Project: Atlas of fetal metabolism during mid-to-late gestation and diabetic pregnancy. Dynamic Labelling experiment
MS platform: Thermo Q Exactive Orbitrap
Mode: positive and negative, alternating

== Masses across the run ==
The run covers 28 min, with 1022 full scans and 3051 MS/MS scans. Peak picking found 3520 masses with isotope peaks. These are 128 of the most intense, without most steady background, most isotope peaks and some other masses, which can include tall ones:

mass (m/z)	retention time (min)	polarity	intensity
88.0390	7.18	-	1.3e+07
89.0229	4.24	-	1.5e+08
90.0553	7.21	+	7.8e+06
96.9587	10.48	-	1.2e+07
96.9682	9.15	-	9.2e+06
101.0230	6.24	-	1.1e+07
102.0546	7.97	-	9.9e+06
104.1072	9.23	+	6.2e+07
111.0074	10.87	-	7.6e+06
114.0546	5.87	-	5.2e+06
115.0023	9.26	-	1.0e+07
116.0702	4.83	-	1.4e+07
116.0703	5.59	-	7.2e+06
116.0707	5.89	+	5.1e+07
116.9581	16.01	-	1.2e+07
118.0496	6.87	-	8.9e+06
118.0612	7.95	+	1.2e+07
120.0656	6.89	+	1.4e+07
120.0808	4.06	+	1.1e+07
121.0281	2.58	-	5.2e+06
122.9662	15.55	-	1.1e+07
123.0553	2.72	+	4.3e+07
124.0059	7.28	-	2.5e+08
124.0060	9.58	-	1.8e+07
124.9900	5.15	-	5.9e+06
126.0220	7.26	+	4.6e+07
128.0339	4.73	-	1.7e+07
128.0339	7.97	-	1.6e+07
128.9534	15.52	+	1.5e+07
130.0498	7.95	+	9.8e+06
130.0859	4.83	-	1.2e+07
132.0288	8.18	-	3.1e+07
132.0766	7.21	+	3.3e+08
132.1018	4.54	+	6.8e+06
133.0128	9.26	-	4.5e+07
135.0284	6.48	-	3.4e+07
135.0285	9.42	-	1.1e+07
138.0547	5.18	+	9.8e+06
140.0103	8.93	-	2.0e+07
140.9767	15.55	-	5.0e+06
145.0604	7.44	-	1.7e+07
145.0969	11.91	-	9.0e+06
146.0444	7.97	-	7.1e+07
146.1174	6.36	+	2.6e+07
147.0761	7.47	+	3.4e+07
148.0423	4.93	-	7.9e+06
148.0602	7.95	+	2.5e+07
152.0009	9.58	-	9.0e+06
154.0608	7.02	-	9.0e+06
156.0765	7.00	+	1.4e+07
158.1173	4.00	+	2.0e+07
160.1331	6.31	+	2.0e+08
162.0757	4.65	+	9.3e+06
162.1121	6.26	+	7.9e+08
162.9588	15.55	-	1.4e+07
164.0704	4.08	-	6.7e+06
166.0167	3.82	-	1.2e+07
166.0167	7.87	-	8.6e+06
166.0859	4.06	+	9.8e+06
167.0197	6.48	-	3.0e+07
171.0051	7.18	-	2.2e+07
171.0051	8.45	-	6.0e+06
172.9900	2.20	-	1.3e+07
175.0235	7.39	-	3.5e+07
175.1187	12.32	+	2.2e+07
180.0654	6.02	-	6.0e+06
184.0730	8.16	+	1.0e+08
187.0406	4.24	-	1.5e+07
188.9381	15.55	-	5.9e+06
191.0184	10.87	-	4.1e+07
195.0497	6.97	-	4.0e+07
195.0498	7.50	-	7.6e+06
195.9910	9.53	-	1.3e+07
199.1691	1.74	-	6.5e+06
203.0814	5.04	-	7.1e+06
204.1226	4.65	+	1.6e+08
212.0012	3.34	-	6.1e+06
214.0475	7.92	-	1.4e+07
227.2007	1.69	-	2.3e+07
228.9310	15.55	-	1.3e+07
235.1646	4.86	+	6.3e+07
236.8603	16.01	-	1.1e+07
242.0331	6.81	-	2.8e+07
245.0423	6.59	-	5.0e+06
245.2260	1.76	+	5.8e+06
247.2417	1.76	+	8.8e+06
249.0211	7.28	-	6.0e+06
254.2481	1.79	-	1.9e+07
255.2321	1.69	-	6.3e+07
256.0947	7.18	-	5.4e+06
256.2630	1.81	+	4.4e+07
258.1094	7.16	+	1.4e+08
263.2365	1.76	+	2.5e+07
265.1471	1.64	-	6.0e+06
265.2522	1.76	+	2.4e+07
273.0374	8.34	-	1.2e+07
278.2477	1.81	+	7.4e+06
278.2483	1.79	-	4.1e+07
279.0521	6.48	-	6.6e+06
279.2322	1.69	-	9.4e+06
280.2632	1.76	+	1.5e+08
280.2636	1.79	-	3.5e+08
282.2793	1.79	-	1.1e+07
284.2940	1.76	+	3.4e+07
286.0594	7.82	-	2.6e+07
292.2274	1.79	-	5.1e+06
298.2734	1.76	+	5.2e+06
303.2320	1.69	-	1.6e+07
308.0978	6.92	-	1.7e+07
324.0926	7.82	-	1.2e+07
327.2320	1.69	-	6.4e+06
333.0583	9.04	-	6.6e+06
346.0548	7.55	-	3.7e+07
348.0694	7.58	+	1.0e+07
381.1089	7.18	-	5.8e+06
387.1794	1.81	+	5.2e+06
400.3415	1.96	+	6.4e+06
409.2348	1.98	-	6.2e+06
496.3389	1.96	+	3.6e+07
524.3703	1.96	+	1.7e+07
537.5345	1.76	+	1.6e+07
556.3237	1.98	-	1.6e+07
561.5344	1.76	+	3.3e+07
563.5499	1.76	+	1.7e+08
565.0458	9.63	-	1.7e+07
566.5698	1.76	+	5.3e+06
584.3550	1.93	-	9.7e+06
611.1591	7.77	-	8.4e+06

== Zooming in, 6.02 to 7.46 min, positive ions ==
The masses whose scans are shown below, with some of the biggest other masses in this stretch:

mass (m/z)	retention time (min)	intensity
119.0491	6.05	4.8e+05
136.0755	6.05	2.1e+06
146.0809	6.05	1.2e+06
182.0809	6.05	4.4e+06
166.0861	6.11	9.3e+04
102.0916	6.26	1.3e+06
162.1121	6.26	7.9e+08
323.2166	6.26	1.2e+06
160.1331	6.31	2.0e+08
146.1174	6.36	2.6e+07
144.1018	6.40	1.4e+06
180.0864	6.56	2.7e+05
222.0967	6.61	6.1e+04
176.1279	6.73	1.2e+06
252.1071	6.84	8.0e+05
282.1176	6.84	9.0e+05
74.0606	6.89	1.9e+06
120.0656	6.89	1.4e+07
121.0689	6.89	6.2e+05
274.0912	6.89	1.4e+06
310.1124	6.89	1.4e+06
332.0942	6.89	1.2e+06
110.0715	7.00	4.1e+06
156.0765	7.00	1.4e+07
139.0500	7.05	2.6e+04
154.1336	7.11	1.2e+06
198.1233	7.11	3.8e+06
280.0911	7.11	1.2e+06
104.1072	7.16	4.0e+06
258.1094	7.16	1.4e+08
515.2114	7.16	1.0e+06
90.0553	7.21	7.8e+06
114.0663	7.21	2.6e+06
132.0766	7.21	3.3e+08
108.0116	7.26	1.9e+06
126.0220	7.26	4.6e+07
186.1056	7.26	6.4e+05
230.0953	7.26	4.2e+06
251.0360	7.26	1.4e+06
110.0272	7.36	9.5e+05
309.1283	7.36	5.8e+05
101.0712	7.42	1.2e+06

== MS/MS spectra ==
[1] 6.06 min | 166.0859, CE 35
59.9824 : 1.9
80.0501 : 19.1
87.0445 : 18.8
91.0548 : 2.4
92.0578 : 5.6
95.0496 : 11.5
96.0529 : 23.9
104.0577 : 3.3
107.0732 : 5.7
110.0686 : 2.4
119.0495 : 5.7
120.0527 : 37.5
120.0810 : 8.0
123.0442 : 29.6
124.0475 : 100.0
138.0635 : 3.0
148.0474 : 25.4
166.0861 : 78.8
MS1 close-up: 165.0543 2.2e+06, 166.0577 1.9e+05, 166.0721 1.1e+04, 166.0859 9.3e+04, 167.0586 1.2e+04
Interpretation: The ion is C9H12NO2+. Some main peaks are unassigned, so the spectrum may be mixed. The spectrum may be mixed.

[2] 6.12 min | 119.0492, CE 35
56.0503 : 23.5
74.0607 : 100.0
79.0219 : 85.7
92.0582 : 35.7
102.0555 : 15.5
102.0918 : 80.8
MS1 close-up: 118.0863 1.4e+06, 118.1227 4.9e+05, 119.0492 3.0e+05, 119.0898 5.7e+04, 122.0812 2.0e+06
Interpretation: The ion is C8H7O+. A better scan would help confirm this. Some main peaks are unassigned, so the spectrum may be mixed.

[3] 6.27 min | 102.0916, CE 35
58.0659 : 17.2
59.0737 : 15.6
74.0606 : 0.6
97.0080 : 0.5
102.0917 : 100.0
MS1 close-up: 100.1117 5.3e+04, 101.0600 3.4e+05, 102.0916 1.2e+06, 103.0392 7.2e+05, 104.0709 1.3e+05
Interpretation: The ion is C5H12NO+. Likely class: Organonitrogen compounds.
Fragment ions:
- 58.0659 C3H8N+ loss of C2H4O
- 102.0917 C5H12NO+ (precursor)

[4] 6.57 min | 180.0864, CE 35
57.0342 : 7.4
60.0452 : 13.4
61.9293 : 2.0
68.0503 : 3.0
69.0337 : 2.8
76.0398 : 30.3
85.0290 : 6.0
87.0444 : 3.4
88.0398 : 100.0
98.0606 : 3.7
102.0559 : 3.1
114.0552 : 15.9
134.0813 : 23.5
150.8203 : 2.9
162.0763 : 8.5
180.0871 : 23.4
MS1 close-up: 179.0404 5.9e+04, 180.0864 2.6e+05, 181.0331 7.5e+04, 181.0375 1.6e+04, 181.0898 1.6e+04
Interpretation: C6H14NO5+; most likely C6H13NO5 as [M+H]+. No structure assigned.
Fragment ions:
- 57.0342 C3H5O+
- 60.0452 C2H6NO+
- 76.0398 C2H6NO2+
- 85.0290 C4H5O2+
- 88.0398 C3H6NO2+ loss of C3H8O3
- 114.0552 C5H8NO2+
- 134.0813 C5H12NO3+ loss of CH2O2
- 162.0763 C6H12NO4+ loss of H2O
- 180.0871 C6H14NO5+ (precursor)
Candidates for C6H13NO5 [M+H]+, with the chance of each:
- 2-(2,3,4-trihydroxybutylamino)acetic acid, O=C(O)CNCC(O)C(O)CO 41%
- Tricine, O=C(O)CNC(CO)(CO)CO 22%
- 2-amino-3-(2,3-dihydroxypropoxy)propanoic acid, NC(COCC(O)CO)C(=O)O 5%
- not listed 32%

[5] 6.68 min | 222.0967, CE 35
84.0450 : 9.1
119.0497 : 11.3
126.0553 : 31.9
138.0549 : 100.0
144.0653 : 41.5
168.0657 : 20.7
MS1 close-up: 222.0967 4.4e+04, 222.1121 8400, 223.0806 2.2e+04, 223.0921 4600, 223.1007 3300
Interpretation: [M+H]+ of N-acetylglucosamine (C8H15NO6); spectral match. CC(O)=NC1C(O)OC(CO)C(O)C1O The isomer N-Acetyl-D-Mannosamine (CC(=O)NC(C=O)C(O)C(O)C(O)CO) fits about as well. Class: Organic oxygen compounds / Organooxygen compounds.
Fragment ions:
- 84.0450 C4H6NO+
- 126.0553 C6H8NO2+
- 138.0549 C7H8NO2+
- 144.0653 C6H10NO3+ loss of C2H6O3
- 168.0657 C8H10NO3+ loss of 3 H2O

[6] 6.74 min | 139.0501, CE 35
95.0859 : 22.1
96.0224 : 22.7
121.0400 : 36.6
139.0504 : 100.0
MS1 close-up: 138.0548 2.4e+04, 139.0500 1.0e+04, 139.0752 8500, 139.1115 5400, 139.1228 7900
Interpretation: C6H7N2O2+; most likely C6H6N2O2 as [M+H]+. No structure assigned. The spectrum may be mixed.

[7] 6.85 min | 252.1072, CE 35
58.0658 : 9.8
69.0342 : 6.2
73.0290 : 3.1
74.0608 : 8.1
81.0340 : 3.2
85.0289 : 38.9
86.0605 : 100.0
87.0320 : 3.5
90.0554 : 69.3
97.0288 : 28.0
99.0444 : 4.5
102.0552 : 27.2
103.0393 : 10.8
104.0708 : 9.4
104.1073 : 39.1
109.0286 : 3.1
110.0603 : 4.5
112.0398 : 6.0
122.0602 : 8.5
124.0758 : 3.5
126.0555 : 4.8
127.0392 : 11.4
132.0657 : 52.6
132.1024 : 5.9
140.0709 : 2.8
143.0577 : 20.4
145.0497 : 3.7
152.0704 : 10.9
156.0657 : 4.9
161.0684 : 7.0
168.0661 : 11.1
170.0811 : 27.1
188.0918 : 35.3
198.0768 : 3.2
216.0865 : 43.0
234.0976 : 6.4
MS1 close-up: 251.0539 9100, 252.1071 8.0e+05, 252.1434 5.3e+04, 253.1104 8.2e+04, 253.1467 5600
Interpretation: C9H18NO7+; most likely C9H17NO7 as [M+H]+. No structure assigned.
Fragment ions:
- 58.0658 C3H8N+
- 69.0342 C4H5O+
- 74.0608 C3H8NO+
- 85.0289 C4H5O2+
- 86.0605 C4H8NO+
- 90.0554 C3H8NO2+
- 97.0288 C5H5O2+
- 99.0444 C5H7O2+
- 102.0552 C4H8NO2+
- 103.0393 C4H7O3+
- 104.0708 C4H10NO2+
- 104.1073 C5H14NO+
- 110.0603 C6H8NO+
- 112.0398 C5H6NO2+
- 122.0602 C7H8NO+
- 126.0555 C6H8NO2+
- 127.0392 C6H7O3+
- 132.0657 C5H10NO3+
- 132.1024 C6H14NO2+
- 152.0704 C8H10NO2+
- 156.0657 C7H10NO3+
- 168.0661 C8H10NO3+
- 170.0811 C8H12NO3+
- 188.0918 C8H14NO4+ loss of CH2O2 + H2O
- 216.0865 C9H14NO5+ loss of 2 H2O
- 234.0976 C9H16NO6+ loss of H2O
Candidates for C9H17NO7 [M+H]+, with the chance of each:
- CC(NC(C=O)C(O)C(O)C(O)CO)C(=O)O 10%
- N-(1-deoxy-fructopyranos-1-yl)-alanine betaine, CC(NCC1(O)OCC(O)C(O)C1O)C(=O)O 6%
- N-(1-Deoxy-1-fructosyl)alanine, CC(NCC1(O)OC(CO)C(O)C1O)C(=O)O 5%
- not listed 79%

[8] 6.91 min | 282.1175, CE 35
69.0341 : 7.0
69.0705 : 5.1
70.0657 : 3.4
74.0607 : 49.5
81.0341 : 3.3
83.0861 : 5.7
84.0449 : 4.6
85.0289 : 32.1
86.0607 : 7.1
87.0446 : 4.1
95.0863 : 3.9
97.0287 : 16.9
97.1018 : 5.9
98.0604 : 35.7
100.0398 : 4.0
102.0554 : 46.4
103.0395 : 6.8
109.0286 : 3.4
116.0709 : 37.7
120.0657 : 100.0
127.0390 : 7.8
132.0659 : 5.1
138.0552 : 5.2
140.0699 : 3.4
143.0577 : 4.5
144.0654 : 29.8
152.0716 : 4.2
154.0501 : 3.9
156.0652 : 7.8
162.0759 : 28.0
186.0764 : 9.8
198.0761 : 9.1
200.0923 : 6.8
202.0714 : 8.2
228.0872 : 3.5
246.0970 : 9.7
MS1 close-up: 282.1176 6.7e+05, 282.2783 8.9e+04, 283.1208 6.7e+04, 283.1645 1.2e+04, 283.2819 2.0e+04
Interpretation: C10H20NO8+; most likely C10H19NO8 as [M+H]+. No structure assigned.
Fragment ions:
- 69.0341 C4H5O+
- 69.0705 C5H9+
- 74.0607 C3H8NO+
- 83.0861 C6H11+
- 84.0449 C4H6NO+
- 85.0289 C4H5O2+
- 86.0607 C4H8NO+
- 87.0446 C4H7O2+
- 97.0287 C5H5O2+
- 97.1018 C7H13+
- 98.0604 C5H8NO+
- 102.0554 C4H8NO2+
- 103.0395 C4H7O3+
- 116.0709 C5H10NO2+
- 120.0657 C4H10NO3+
- 127.0390 C6H7O3+
- 132.0659 C5H10NO3+
- 138.0552 C7H8NO2+
- 144.0654 C6H10NO3+
- 152.0716 C8H10NO2+
- 156.0652 C7H10NO3+
- 162.0759 C6H12NO4+
- 186.0764 C8H12NO4+
- 198.0761 C9H12NO4+
- 200.0923 C9H14NO4+
- 202.0714 C8H12NO5+
- 246.0970 C10H16NO6+ loss of 2 H2O
Candidates for C10H19NO8 [M+H]+, with the chance of each:
- CC(O)C(NC1OC(CO)C(O)C(O)C1O)C(=O)O 17%
- O-(alpha-mannosyl)-threonine, CC(OC1OC(CO)C(O)C(O)C1O)C(N)C(=O)O 10%
- CC(O)C(NC1(CO)OC(CO)C(O)C1O)C(=O)O 5%
- not listed 68%

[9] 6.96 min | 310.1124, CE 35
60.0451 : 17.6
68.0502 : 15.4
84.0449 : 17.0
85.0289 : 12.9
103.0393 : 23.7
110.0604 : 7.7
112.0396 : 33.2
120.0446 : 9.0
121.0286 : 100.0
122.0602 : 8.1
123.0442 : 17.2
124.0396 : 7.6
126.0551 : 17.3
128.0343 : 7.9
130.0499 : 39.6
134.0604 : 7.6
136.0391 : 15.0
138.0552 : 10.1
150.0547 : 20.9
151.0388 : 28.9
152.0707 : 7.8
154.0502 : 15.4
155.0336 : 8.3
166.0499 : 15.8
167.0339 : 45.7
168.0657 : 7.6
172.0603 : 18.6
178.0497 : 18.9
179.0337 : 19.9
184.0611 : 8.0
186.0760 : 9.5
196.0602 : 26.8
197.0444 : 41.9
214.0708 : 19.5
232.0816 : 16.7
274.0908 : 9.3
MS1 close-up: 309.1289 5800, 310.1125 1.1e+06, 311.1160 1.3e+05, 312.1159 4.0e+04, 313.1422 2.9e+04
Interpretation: C11H20NO9+; most likely C11H19NO9 as [M+H]+. No structure assigned. Likely class: Organooxygen compounds.
Fragment ions:
- 60.0451 C2H6NO+
- 68.0502 C4H6N+
- 84.0449 C4H6NO+
- 85.0289 C4H5O2+
- 103.0393 C4H7O3+
- 110.0604 C6H8NO+
- 112.0396 C5H6NO2+
- 120.0446 C7H6NO+
- 121.0286 C7H5O2+
- 122.0602 C7H8NO+
- 123.0442 C7H7O2+
- 124.0396 C6H6NO2+
- 126.0551 C6H8NO2+
- 128.0343 C5H6NO3+
- 130.0499 C5H8NO3+
- 134.0604 C8H8NO+
- 136.0391 C7H6NO2+
- 138.0552 C7H8NO2+
- 150.0547 C8H8NO2+
- 151.0388 C8H7O3+
- 152.0707 C8H10NO2+
- 154.0502 C7H8NO3+
- 155.0336 C7H7O4+
- 166.0499 C8H8NO3+
- 167.0339 C8H7O4+
- 168.0657 C8H10NO3+
- 172.0603 C7H10NO4+
- 178.0497 C9H8NO3+
- 179.0337 C9H7O4+
- 184.0611 C8H10NO4+
- 186.0760 C8H12NO4+
- 196.0602 C9H10NO4+
- 197.0444 C9H9O5+
- 214.0708 C9H12NO5+
- 232.0816 C9H14NO6+ loss of C2H6O3
- 274.0908 C11H16NO7+ loss of 2 H2O

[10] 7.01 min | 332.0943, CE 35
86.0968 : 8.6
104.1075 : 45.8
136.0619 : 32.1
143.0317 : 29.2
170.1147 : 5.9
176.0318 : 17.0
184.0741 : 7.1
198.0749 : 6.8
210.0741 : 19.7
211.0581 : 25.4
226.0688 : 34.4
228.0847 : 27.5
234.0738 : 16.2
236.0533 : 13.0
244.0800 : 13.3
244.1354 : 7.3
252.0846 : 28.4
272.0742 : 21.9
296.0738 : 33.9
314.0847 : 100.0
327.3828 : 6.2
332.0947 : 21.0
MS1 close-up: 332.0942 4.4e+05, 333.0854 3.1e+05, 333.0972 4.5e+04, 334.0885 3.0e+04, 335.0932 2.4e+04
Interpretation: Comes out with scan 9, and together they fit one molecule, C11H19NO9, as [M+H]+ there and [M+Na]+ here. Tentatively CC(=O)NC1CC(O)(C(=O)O)OC(C(O)C(O)CO)C1O or a related isomer (C11H19NO9, [M+Na]+). Likely class: Organooxygen compounds.
Fragment ions:
- 86.0968 C5H12N+
- 104.1075 C5H14NO+
- 143.0317 C4H8NaO4+
- 170.1147 C7H17NNaO2+
- 210.0741 C8H13NNaO4+
- 211.0581 C8H12NaO5+
- 226.0688 C8H13NNaO5+
- 228.0847 C8H15NNaO5+
- 244.0800 C8H15NNaO6+ loss of C3H4O3
- 252.0846 C10H15NNaO5+ loss of CH4O4
- 272.0742 C9H15NNaO7+ loss of C2H4O2
- 314.0847 C11H17NNaO8+ loss of H2O
- 332.0947 C11H19NNaO9+ (precursor)

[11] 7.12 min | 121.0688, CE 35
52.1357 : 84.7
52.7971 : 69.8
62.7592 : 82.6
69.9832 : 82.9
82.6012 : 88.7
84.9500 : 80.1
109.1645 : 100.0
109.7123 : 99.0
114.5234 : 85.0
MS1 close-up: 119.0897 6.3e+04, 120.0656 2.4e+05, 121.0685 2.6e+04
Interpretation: Best ion formula, uncertain: C4H10NO3+. The selected precursor is its M+1 isotope peak.

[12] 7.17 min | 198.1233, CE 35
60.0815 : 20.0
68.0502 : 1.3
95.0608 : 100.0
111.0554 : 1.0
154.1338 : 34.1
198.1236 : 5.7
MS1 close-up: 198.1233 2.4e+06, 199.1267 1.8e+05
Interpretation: The ion is C9H16N3O2+. Likely class: Carboxylic acids and derivatives.
Fragment ions:
- 60.0815 C3H10N+
- 95.0608 C5H7N2+
- 154.1338 C8H16N3+ loss of CO2
- 198.1236 C9H16N3O2+ (precursor)

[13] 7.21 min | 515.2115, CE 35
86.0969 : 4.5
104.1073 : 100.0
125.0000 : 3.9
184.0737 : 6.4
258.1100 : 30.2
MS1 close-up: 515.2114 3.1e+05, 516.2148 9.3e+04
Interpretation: The ion is C16H41N2O12P2+. Likely class: Glycerophospholipids.
Fragment ions:
- 86.0969 C5H12N+
- 104.1073 C5H14NO+
- 184.0737 C5H15NO4P+
- 258.1100 C8H21NO6P+

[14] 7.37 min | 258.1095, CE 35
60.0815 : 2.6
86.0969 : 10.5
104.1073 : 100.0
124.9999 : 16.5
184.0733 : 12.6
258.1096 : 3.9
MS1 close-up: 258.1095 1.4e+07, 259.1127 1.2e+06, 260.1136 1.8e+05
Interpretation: Glycero-3-phosphocholine, C8H20NO6P, [M+H]+, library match (level 2). SMILES C[N+](C)(C)CCOP(=O)([O-])OCC(O)CO. Belongs to Lipids and lipid-like molecules / Glycerophospholipids.
Fragment ions:
- 60.0815 C3H10N+
- 86.0969 C5H12N+
- 104.1073 C5H14NO+
- 124.9999 C2H6O4P+
- 184.0733 C5H15NO4P+ loss of C3H6O2
- 258.1096 C8H21NO6P+ (precursor)

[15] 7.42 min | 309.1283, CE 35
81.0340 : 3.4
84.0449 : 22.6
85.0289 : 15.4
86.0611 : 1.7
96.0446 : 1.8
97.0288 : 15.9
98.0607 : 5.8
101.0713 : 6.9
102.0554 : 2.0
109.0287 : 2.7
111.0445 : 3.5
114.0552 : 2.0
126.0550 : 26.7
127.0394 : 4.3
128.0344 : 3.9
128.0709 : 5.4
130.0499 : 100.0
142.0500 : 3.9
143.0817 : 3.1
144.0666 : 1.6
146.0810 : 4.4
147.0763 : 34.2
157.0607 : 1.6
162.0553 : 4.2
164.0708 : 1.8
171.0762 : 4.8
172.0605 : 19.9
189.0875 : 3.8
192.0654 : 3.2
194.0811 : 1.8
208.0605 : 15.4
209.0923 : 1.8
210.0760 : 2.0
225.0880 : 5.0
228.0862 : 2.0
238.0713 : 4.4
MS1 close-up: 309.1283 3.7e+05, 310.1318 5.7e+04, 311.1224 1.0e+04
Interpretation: C11H21N2O8+; most likely C11H20N2O8 as [M+H]+. No structure assigned. Likely class: Carboxylic acids and derivatives.
Fragment ions:
- 84.0449 C4H6NO+
- 85.0289 C4H5O2+
- 97.0288 C5H5O2+
- 98.0607 C5H8NO+
- 101.0713 C4H9N2O+
- 126.0550 C6H8NO2+
- 127.0394 C6H7O3+
- 128.0709 C6H10NO2+
- 130.0499 C5H8NO3+
- 146.0810 C6H12NO3+
- 147.0763 C5H11N2O3+
- 162.0553 C9H8NO2+
- 171.0762 C7H11N2O3+
- 172.0605 C7H10NO4+
- 208.0605 C10H10NO4+
- 225.0880 C10H13N2O4+
- 238.0713 C11H12NO5+
Candidates for C11H20N2O8 [M+H]+, with the chance of each:
- NC(=O)CCC(NCC1(O)OCC(O)C(O)C1O)C(=O)O 12%
- NC(=O)CCC(NCC(=O)C(O)C(O)C(O)CO)C(=O)O 10%
- NC(=O)CCC(NC(C=O)C(O)C(O)C(O)CO)C(=O)O (in silico) 9%
- NC(=O)CCC(NC1OC(CO)C(O)C(O)C1O)C(=O)O 5%
- not listed 64%

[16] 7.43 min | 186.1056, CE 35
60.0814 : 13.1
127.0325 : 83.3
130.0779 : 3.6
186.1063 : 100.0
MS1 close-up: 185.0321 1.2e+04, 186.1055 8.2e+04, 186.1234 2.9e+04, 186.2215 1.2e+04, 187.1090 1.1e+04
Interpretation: Best ion formula, uncertain: C8H16N3S+.
Fragment ions:
- 60.0814 C3H10N+
- 127.0325 C5H7N2S+ loss of C3H9N
- 186.1063 C8H16N3S+ (precursor)

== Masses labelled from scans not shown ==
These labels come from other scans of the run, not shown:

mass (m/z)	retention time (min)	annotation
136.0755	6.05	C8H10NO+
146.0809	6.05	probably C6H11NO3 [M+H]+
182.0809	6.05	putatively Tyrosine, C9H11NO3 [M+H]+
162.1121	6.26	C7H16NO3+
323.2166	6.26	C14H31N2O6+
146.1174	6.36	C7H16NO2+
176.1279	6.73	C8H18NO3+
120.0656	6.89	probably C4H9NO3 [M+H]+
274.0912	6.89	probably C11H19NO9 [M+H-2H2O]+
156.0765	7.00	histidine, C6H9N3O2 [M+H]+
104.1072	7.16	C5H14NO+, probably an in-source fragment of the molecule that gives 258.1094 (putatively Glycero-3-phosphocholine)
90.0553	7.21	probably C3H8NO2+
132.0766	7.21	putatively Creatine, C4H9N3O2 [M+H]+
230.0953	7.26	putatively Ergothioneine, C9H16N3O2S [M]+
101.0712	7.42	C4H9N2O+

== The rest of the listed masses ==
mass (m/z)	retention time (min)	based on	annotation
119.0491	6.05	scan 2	probably C8H7O+ (the spectrum may be mixed)
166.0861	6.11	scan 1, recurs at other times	probably C9H12NO2+ (the spectrum may be mixed) (perhaps background, or a peak's tail)
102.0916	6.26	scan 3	C5H12NO+
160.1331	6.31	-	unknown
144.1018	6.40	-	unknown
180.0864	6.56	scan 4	probably C6H13NO5 [M+H]+
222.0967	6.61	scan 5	putatively N-acetylglucosamine or an isomer, C8H15NO6 [M+H]+
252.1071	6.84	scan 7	probably C9H17NO7 [M+H]+
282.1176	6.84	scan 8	probably C10H19NO8 [M+H]+
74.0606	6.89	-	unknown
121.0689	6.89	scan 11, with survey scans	probably an isotope peak of 120.0656
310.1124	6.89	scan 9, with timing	probably [M+H]+ of the molecule that gives 332.0942 (tentatively CC(=O)NC1CC(O)(C(=O)O)OC(C(O)C(O)CO)C1O or an isomer)
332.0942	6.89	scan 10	tentatively CC(=O)NC1CC(O)(C(=O)O)OC(C(O)C(O)CO)C1O or an isomer, C11H19NO9 [M+Na]+
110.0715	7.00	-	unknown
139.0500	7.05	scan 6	probably C6H6N2O2 [M+H]+ (the spectrum may be mixed)
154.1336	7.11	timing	probably an in-source fragment of the molecule that gives 198.1233 (C9H16N3O2+)
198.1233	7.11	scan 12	C9H16N3O2+
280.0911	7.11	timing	probably [M+Na]+ of the molecule that gives 258.1094 (putatively Glycero-3-phosphocholine)
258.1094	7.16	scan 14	putatively Glycero-3-phosphocholine, C8H20NO6P [M+H]+
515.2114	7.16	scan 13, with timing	probably [2M+H]+ of the molecule that gives 258.1094 (putatively Glycero-3-phosphocholine)
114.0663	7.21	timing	probably [M+H-H2O]+ of the molecule that gives 132.0766 (putatively Creatine)
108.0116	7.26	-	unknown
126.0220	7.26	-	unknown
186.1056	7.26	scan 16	tentatively C8H16N3S+
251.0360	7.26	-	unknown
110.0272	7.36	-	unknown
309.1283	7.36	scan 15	probably C11H20N2O8 [M+H]+

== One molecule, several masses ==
- At 6.89 min, 2 masses probably come from one molecule, tentatively CC(=O)NC1CC(O)(C(=O)O)OC(C(O)C(O)CO)C1O or an isomer (C11H19NO9): 332.0942 [M+Na]+ and 310.1124 [M+H]+.
- At 7.16 min, 4 masses probably come from one molecule, putatively Glycero-3-phosphocholine (C8H20NO6P): 258.1094 [M+H]+, 280.0911 [M+Na]+, 515.2114 [2M+H]+ and 104.1072 fragment.
- At 7.21 min, 2 masses probably come from one molecule, putatively Creatine (C4H9N3O2): 132.0766 [M+H]+ and 114.0663 [M+H-H2O]+.